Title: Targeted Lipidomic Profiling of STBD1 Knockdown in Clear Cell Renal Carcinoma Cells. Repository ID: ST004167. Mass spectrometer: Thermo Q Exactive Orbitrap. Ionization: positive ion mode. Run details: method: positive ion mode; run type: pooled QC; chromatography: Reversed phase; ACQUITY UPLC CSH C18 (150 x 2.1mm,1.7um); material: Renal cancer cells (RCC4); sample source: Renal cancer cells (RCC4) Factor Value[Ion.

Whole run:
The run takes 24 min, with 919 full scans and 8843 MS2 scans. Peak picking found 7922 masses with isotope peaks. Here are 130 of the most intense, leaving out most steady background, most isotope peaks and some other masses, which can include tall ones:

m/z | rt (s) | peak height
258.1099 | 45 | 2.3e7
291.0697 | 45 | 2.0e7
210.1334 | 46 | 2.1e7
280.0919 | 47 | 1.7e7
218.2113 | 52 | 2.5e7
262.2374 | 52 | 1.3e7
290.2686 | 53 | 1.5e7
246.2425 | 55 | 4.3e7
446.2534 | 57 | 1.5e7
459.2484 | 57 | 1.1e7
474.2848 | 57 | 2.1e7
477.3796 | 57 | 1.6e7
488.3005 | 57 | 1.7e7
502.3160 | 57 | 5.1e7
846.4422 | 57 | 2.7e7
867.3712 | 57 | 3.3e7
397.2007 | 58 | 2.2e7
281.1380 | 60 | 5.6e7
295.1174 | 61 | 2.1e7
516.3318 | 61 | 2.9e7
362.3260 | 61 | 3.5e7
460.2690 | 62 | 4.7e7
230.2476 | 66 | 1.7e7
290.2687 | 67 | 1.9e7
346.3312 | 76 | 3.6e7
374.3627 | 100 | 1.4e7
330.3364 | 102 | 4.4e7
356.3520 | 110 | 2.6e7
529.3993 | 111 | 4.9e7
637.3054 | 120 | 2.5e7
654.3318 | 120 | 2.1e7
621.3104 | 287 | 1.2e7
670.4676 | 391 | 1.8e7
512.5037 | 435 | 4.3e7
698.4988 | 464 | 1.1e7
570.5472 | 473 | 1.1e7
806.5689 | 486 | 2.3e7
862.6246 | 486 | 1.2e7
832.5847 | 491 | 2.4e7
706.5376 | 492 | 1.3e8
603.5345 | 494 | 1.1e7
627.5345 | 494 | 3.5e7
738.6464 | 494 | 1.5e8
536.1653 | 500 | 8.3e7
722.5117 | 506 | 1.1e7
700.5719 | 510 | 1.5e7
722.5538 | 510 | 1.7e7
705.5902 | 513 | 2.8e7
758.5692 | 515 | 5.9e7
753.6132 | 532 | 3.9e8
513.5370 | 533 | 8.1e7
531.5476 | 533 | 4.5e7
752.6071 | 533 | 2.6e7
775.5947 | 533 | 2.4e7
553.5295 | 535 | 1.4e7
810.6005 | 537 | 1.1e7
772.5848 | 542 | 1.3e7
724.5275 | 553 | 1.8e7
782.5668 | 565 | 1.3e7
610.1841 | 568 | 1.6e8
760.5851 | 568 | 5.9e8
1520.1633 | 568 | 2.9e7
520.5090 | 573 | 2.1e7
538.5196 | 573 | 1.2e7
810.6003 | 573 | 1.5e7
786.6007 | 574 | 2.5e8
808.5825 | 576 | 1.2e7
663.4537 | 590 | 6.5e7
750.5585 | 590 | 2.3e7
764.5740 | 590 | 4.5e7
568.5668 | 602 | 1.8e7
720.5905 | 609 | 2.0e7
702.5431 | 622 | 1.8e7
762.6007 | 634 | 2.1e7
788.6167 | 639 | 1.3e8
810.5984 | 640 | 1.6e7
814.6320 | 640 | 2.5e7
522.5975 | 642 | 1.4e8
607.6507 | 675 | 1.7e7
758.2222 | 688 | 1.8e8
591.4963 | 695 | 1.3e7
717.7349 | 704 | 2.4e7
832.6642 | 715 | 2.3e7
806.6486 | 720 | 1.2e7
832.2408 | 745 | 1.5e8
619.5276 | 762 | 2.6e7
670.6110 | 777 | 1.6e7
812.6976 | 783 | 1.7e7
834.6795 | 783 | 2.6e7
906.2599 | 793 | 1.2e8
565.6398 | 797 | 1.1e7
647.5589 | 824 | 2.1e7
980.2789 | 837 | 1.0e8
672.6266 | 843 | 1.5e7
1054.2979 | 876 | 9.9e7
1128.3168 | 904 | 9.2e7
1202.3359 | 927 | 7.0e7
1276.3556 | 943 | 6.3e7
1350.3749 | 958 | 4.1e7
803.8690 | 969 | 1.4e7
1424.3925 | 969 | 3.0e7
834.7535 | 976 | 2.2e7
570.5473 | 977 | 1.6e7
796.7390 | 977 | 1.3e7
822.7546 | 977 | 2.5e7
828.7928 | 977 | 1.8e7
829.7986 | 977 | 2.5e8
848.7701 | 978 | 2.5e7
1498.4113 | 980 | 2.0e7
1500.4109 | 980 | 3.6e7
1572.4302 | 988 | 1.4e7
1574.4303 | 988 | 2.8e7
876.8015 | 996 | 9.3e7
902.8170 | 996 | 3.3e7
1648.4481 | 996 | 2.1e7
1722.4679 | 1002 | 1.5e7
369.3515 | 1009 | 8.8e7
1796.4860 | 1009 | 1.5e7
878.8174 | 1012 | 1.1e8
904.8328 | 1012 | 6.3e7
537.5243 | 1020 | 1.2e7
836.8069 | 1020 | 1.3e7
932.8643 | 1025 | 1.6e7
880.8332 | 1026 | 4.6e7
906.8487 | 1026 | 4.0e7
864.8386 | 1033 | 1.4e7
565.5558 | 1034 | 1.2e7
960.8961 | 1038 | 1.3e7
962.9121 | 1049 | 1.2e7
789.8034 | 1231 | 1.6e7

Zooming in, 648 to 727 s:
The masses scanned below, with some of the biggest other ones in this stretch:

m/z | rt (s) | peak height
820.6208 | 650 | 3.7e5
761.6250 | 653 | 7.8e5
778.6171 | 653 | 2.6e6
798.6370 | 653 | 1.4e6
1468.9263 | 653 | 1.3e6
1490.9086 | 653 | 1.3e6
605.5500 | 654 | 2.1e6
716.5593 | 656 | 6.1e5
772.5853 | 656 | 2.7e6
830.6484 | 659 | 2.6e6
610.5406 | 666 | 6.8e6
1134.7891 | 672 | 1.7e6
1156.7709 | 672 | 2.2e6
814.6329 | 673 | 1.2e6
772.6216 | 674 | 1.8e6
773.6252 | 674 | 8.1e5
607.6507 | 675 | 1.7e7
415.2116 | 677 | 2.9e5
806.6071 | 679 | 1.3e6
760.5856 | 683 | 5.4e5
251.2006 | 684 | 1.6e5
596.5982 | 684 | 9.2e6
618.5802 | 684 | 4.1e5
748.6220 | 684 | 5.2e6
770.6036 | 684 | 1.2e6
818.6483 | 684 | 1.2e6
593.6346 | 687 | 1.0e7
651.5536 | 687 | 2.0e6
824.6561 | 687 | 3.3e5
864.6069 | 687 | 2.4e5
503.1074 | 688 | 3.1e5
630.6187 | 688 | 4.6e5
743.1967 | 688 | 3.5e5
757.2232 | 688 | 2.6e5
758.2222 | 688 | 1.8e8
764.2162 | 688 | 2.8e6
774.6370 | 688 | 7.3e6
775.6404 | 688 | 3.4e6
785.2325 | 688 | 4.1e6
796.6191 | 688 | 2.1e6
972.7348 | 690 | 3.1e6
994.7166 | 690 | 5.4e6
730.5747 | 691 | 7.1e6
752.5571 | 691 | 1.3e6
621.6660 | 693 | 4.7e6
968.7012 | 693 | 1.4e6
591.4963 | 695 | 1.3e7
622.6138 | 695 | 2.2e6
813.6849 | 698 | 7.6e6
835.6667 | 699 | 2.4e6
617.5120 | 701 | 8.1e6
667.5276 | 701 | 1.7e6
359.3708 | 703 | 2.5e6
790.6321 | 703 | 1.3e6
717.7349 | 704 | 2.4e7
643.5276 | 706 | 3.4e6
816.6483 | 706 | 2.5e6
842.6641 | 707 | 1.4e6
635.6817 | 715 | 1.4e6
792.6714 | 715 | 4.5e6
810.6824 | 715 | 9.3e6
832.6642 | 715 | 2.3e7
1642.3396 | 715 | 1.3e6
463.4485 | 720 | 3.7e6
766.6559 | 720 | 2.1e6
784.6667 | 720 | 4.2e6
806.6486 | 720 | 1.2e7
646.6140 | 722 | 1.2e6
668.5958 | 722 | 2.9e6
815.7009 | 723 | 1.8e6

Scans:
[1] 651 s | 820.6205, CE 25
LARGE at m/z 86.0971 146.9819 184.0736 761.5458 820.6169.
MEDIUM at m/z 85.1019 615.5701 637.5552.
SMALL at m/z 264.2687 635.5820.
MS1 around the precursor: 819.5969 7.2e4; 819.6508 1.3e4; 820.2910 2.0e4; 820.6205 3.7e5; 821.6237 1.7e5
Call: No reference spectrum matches. No confident formula. By mass alone: 86.0971 C5H12N+, 85.1019 C6H13+.

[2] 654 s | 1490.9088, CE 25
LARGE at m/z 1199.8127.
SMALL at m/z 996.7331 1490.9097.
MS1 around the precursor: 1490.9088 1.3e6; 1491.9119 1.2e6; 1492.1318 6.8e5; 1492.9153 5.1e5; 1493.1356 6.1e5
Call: C73H133N3NaO26+; most likely C73H133N3O26 as [M+Na]+. No structure assigned. Estimated probability 0.83.
Chance of each structure for C73H133N3O26 [M+Na]+:
0.15 GM2 d18:1/24:0, CCCCCCCCCCCCCC=CC(O)C(COC1OC(CO)C(OC2OC(CO)C(OC3OC(CO)C(O)C(O)C3NC(C)=O)C(OC3(C(=O)O)CC(O)C(NC(C)=O)C(C(O)C(O)CO)O3)C2O)C(O)C1O)NC(=O)CCCCCCCCCCCCCCCCCCCCCCC
0.04 GM2 d20:1/22:0, CCCCCCCCCCCCCCCC=CC(O)C(COC1OC(CO)C(OC2OC(CO)C(OC3OC(CO)C(O)C(O)C3NC(C)=O)C(OC3(C(=O)O)CC(O)C(NC(C)=O)C(C(O)C(O)CO)O3)C2O)C(O)C1O)NC(=O)CCCCCCCCCCCCCCCCCCCCC
0.81 other

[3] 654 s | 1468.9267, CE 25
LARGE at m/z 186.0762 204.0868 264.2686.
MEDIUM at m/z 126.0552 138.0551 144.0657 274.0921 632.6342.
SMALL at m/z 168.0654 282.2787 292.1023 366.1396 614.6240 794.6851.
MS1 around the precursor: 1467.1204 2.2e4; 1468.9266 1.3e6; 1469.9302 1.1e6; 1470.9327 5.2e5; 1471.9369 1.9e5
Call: Appears at about the same time as scan 2, and the two masses fit one molecule, C73H133N3O26, as [M+Na]+ there and [M+H]+ here. Tentatively GM2 d18:1/24:0, CCCCCCCCCCCCCC=CC(O)C(COC1OC(CO)C(OC2OC(CO)C(OC3OC(CO)C(O)C(O)C3NC(C)=O)C(OC3(C(=O)O)CC(O)C(NC(C)=O)C(C(O)C(O)CO)O3)C2O)C(O)C1O)NC(=O)CCCCCCCCCCCCCCCCCCCCCCC or a related isomer (C73H133N3O26, [M+H]+). Estimated probability 0.53.
Chance of each structure for C73H133N3O26 [M+H]+:
0.37 GM2 d18:1/24:0, CCCCCCCCCCCCCC=CC(O)C(COC1OC(CO)C(OC2OC(CO)C(OC3OC(CO)C(O)C(O)C3NC(C)=O)C(OC3(C(=O)O)CC(O)C(NC(C)=O)C(C(O)C(O)CO)O3)C2O)C(O)C1O)NC(=O)CCCCCCCCCCCCCCCCCCCCCCC
0.63 other
Assigned peaks:
126.0552 C6H8NO2+
138.0551 C7H8NO2+
144.0657 C6H10NO3+
168.0654 C8H10NO3+
186.0762 C8H12NO4+
204.0868 C8H14NO5+

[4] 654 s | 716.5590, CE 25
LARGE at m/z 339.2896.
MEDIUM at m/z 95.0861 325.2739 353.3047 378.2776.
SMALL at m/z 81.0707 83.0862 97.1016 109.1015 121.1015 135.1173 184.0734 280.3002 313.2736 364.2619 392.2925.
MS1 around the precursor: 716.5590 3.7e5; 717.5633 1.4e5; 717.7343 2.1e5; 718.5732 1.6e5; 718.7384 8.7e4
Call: Composition C40H79NO7P+; not identified further.

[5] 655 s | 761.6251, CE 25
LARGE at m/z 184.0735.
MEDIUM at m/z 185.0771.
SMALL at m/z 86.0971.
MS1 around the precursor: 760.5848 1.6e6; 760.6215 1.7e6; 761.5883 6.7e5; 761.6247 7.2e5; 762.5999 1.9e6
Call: Probably PC O-35:1, C43H86NO7P, as [M+H]+. The selected precursor is its M+1 isotope peak. Estimated probability 0.86. The spectrum may be mixed.

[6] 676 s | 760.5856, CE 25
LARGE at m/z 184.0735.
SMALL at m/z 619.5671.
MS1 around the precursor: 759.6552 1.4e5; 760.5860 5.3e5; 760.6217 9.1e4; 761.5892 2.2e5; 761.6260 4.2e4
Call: Lipid: PC 34:1 (C42H82NO8P, [M+H]+).
Assigned peaks:
184.0735 C5H15NO4P+
619.5671 C40H75O4+ (C2H8NO4P lost)

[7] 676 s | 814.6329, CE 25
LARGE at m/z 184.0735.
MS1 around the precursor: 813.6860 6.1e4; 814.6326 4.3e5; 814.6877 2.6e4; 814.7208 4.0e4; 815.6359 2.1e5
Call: phosphatidylcholine; PC 38:2; C46H88NO8P; [M+H]+.
Assigned peaks:
184.0735 C5H15NO4P+

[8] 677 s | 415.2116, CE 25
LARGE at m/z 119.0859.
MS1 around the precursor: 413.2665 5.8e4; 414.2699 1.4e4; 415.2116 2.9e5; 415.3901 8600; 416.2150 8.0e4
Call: Composition C24H31O6+; not identified further. Estimated probability 0.97.
Chance of each structure:
0.27 Schizandrin, COc1cc2c(c(OC)c1OC)-c1c(cc(OC)c(OC)c1OC)CC(C)(O)C(C)C2 as [M+H-H2O]+
0.04 CCc1ccc(C2OC3COC(c4ccc(CC)cc4)OC3C(C(O)CO)O2)cc1 as [M+H]+
0.03 Dimethyldibenzylidene sorbitol, Cc1ccc(C2OC3COC(c4ccc(C)c(C)c4)OC3C(C(O)CO)O2)cc1C as [M+H]+
0.66 other
Assigned peaks:
119.0859 C9H11+

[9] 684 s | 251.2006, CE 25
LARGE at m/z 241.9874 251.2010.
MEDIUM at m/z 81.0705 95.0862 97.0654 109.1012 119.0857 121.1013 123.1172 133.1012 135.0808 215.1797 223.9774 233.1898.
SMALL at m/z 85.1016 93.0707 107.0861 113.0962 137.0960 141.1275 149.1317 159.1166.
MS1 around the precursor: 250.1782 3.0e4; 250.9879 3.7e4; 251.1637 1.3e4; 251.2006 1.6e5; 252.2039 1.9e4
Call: Composition C16H27O2+; not identified further.

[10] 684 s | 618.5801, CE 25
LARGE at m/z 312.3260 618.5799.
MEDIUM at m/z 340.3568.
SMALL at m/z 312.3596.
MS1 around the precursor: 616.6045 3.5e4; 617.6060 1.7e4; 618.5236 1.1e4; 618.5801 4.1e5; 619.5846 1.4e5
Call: Composition C38H77NNaO3+; not identified further. Another ion of the same compound would help confirm this.

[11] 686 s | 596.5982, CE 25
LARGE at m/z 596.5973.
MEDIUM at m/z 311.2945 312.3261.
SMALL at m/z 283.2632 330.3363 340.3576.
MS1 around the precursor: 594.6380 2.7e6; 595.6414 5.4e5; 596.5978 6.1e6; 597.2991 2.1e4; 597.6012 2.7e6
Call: Composition C38H78NO3+; not identified further.

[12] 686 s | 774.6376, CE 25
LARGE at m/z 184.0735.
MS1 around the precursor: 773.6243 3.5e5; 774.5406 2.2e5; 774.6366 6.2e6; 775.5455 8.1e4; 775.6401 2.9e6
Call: Lipid PC O-36:1 (C44H88NO7P, [M+H]+); chains and positions are not fixed. Estimated probability 0.99.
Assigned peaks:
184.0735 C5H15NO4P+

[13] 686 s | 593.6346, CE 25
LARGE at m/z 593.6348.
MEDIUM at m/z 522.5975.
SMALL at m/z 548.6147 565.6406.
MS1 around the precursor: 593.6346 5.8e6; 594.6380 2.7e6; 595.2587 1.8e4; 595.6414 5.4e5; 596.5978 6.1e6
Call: Tentative composition C39H81N2O+.

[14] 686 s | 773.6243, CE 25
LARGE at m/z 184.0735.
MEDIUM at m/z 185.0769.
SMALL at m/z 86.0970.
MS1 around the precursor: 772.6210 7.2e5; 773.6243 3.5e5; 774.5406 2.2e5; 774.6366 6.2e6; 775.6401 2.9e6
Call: Probably PC O-36:2, C44H86NO7P, as [M+H]+. The selected precursor is its M+1 isotope peak. Estimated probability 0.89.

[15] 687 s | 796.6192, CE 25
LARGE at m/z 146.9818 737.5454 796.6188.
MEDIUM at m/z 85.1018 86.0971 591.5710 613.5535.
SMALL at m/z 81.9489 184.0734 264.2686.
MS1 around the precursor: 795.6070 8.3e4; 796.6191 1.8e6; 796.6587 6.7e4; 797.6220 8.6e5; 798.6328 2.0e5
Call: Appears at about the same time as scan 12, and the two masses fit one molecule, C44H88NO7P, as [M+H]+ there and [M+Na]+ here. The ion is then C44H88NNaO7P+.
Assigned peaks:
85.1018 C6H13+
86.0971 C5H12N+
146.9818 C2H5NaO4P+
591.5710 C37H76NaO3+
796.6188 precursor

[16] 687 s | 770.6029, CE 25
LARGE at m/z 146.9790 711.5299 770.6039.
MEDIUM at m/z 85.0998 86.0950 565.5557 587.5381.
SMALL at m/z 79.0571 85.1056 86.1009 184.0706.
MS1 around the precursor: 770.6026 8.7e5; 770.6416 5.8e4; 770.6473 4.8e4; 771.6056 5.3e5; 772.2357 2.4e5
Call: Composition C42H86NNaO7P+; not identified further. Another ion of the same compound would help confirm this.

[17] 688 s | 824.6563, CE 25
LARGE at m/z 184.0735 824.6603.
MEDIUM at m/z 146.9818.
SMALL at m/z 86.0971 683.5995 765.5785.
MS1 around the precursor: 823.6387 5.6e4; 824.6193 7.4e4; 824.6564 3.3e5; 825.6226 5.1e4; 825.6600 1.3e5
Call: Probably PC O-40:4, C48H90NO7P, as [M+H]+. Estimated probability 0.90.
Assigned peaks:
86.0971 C5H12N+
184.0735 C5H15NO4P+
683.5995 C45H79O4+
824.6603 precursor

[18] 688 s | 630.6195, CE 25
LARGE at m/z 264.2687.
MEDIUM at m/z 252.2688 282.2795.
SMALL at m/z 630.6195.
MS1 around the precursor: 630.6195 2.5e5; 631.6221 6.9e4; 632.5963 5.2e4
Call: Composition C42H80NO2+; not identified further.

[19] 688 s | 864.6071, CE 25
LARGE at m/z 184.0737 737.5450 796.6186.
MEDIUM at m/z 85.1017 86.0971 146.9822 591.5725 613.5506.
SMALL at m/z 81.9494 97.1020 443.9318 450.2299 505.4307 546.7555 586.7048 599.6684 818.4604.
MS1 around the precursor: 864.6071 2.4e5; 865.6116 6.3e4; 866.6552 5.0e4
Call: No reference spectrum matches. No confident formula. By mass alone: 86.0971 C5H12N+, 85.1017 C6H13+.

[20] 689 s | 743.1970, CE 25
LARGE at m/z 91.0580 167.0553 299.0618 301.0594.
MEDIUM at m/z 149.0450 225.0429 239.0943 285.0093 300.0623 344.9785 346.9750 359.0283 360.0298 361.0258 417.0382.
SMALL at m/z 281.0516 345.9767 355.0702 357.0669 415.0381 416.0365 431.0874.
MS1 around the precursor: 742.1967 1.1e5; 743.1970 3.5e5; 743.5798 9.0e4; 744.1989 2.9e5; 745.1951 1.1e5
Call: Likely siloxane background ion. Estimated probability 0.95.

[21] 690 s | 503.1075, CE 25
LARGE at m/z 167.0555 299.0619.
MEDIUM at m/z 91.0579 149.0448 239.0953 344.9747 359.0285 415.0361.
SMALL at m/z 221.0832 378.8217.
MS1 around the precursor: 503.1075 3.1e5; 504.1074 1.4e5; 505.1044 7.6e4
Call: Likely siloxane background ion. Estimated probability 0.95.

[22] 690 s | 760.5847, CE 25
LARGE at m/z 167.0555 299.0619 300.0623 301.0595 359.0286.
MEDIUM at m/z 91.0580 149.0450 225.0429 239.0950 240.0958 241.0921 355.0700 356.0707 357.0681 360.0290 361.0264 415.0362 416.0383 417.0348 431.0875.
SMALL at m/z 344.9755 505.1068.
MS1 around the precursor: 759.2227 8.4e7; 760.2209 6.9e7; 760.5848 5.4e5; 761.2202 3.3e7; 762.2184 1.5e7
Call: Likely siloxane background ion. Estimated probability 0.95. The spectrum may be mixed.

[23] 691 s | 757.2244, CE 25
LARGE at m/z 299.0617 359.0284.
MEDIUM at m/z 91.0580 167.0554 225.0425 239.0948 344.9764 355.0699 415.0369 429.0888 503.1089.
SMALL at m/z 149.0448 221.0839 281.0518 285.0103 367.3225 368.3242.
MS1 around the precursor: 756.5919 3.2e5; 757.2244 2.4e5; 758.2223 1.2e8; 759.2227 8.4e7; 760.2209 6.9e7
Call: Likely siloxane background ion. Estimated probability 0.95.

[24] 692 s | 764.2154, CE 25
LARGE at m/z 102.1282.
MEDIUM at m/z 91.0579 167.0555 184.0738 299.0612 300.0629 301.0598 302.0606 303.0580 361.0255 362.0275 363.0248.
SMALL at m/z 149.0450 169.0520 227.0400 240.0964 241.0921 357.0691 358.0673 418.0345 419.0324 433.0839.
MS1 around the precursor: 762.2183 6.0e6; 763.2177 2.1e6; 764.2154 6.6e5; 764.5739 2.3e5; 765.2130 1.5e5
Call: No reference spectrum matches. No confident formula. By mass alone: 169.0520 C9H5N4+, 149.0450 C5H9O5+, 102.1282 C6H16N+.

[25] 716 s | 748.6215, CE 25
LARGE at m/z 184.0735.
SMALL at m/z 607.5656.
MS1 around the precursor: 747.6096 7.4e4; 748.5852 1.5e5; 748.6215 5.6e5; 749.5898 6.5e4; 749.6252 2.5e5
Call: Lipid: PC O-34:0 (C42H86NO7P, [M+H]+).
Assigned peaks:
184.0735 C5H15NO4P+

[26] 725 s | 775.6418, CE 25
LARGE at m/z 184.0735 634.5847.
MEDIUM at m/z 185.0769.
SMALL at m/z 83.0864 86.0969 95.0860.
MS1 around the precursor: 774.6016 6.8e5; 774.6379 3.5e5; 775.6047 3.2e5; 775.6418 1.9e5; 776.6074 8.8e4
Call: Lipid PC O-36:1 (C44H88NO7P, [M+H]+); chains and positions are not fixed. The selected precursor is its M+1 isotope peak. Estimated probability 0.90. The spectrum may be mixed.

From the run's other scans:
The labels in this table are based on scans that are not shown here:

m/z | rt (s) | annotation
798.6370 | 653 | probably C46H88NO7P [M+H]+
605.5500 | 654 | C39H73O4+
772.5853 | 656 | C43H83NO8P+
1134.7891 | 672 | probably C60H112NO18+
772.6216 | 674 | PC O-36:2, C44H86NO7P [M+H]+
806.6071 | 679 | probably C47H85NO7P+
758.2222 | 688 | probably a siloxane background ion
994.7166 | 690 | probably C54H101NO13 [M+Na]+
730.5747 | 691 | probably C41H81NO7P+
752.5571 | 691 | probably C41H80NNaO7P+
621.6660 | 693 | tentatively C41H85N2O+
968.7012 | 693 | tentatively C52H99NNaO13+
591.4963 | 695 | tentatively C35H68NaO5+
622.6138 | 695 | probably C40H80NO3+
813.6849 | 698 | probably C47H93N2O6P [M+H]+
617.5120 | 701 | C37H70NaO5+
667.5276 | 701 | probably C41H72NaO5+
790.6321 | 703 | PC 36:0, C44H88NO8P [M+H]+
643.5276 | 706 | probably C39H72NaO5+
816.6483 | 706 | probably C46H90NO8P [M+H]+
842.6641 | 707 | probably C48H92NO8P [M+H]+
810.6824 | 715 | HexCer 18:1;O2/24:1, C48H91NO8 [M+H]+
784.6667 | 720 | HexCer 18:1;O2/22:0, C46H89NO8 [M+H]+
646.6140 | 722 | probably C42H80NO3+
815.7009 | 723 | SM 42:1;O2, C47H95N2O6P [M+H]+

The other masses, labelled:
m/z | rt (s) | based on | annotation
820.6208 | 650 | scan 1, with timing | probably [M+Na]+ of the molecule that gives 798.6370 (C46H88NO7P)
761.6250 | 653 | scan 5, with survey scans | probably an isotope peak of 760.6218
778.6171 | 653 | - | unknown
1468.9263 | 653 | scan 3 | tentatively GM2 d18:1/24:0 or an isomer, C73H133N3O26 [M+H]+
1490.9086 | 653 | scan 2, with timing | probably [M+Na]+ of the molecule that gives 1468.9263 (tentatively GM2 d18:1/24:0 or an isomer)
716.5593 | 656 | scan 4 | probably C40H79NO7P+
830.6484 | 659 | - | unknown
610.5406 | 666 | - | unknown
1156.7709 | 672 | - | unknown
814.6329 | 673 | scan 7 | PC 38:2, C46H88NO8P [M+H]+
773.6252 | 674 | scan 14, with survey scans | probably an isotope peak of 772.6216
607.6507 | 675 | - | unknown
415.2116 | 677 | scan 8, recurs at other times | C24H31O6+ (perhaps background, or a peak's tail)
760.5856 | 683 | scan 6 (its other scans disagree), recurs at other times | PC 34:1, C42H82NO8P [M+H]+ (perhaps background, or a peak's tail)
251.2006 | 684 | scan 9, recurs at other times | probably C16H27O2+ (perhaps background, or a peak's tail)
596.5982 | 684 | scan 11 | probably C38H78NO3+
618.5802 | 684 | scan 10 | probably C38H77NNaO3+
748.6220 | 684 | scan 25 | PC O-34:0, C42H86NO7P [M+H]+
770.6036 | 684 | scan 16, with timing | probably [M+Na]+ of the molecule that gives 748.6220 (PC O-34:0)
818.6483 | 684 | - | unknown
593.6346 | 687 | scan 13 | tentatively C39H81N2O+
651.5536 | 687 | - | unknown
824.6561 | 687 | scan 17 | likely PC O-40:4, C48H90NO7P [M+H]+
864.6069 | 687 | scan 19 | unknown
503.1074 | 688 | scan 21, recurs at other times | probably a siloxane background ion (perhaps background, or a peak's tail)
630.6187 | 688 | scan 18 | probably C42H80NO2+
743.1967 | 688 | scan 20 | probably a siloxane background ion
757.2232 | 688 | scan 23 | probably a siloxane background ion
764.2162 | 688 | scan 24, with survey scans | probably an isotope peak of 762.2183
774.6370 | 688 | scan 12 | PC O-36:1, C44H88NO7P [M+H]+
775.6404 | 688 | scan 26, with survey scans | probably an isotope peak of 774.6370
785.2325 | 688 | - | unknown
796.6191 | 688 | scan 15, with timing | probably [M+Na]+ of the molecule that gives 774.6370 (PC O-36:1)
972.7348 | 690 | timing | probably [M+H]+ of the molecule that gives 994.7166 (C54H101NO13)
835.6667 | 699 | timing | probably [M+Na]+ of the molecule that gives 813.6849 (C47H93N2O6P)
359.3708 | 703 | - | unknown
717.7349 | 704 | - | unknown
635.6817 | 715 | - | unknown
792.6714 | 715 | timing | probably [M+H-H2O]+ of the molecule that gives 810.6824 (HexCer 18:1;O2/24:1)
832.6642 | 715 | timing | probably [M+Na]+ of the molecule that gives 810.6824 (HexCer 18:1;O2/24:1)
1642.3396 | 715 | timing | probably [2M+Na]+ of the molecule that gives 810.6824 (HexCer 18:1;O2/24:1)
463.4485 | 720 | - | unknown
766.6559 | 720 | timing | probably [M+H-H2O]+ of the molecule that gives 784.6667 (HexCer 18:1;O2/22:0)
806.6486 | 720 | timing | probably [M+Na]+ of the molecule that gives 784.6667 (HexCer 18:1;O2/22:0)
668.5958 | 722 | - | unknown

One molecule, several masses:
- At 653 s, 2 masses probably come from one molecule, tentatively GM2 d18:1/24:0 or an isomer (C73H133N3O26): 1468.9263 [M+H]+ and 1490.9086 [M+Na]+.
- At 653 s, 2 masses probably come from one molecule, C46H88NO7P: 798.6370 [M+H]+ and 820.6208 [M+Na]+.
- At 684 s, 2 masses probably come from one molecule, PC O-34:0 (C42H86NO7P): 748.6220 [M+H]+ and 770.6036 [M+Na]+.
- At 688 s, 2 masses probably come from one molecule, PC O-36:1 (C44H88NO7P): 774.6370 [M+H]+ and 796.6191 [M+Na]+.
- At 690 s, 2 masses probably come from one molecule, C54H101NO13: 994.7166 [M+Na]+ and 972.7348 [M+H]+.
- At 698 s, 2 masses probably come from one molecule, C47H93N2O6P: 813.6849 [M+H]+ and 835.6667 [M+Na]+.
- At 715 s, 4 masses probably come from one molecule, HexCer 18:1;O2/24:1 (C48H91NO8): 810.6824 [M+H]+, 832.6642 [M+Na]+, 792.6714 [M+H-H2O]+ and 1642.3396 [2M+Na]+.
- At 720 s, 3 masses probably come from one molecule, HexCer 18:1;O2/22:0 (C46H89NO8): 784.6667 [M+H]+, 806.6486 [M+Na]+ and 766.6559 [M+H-H2O]+.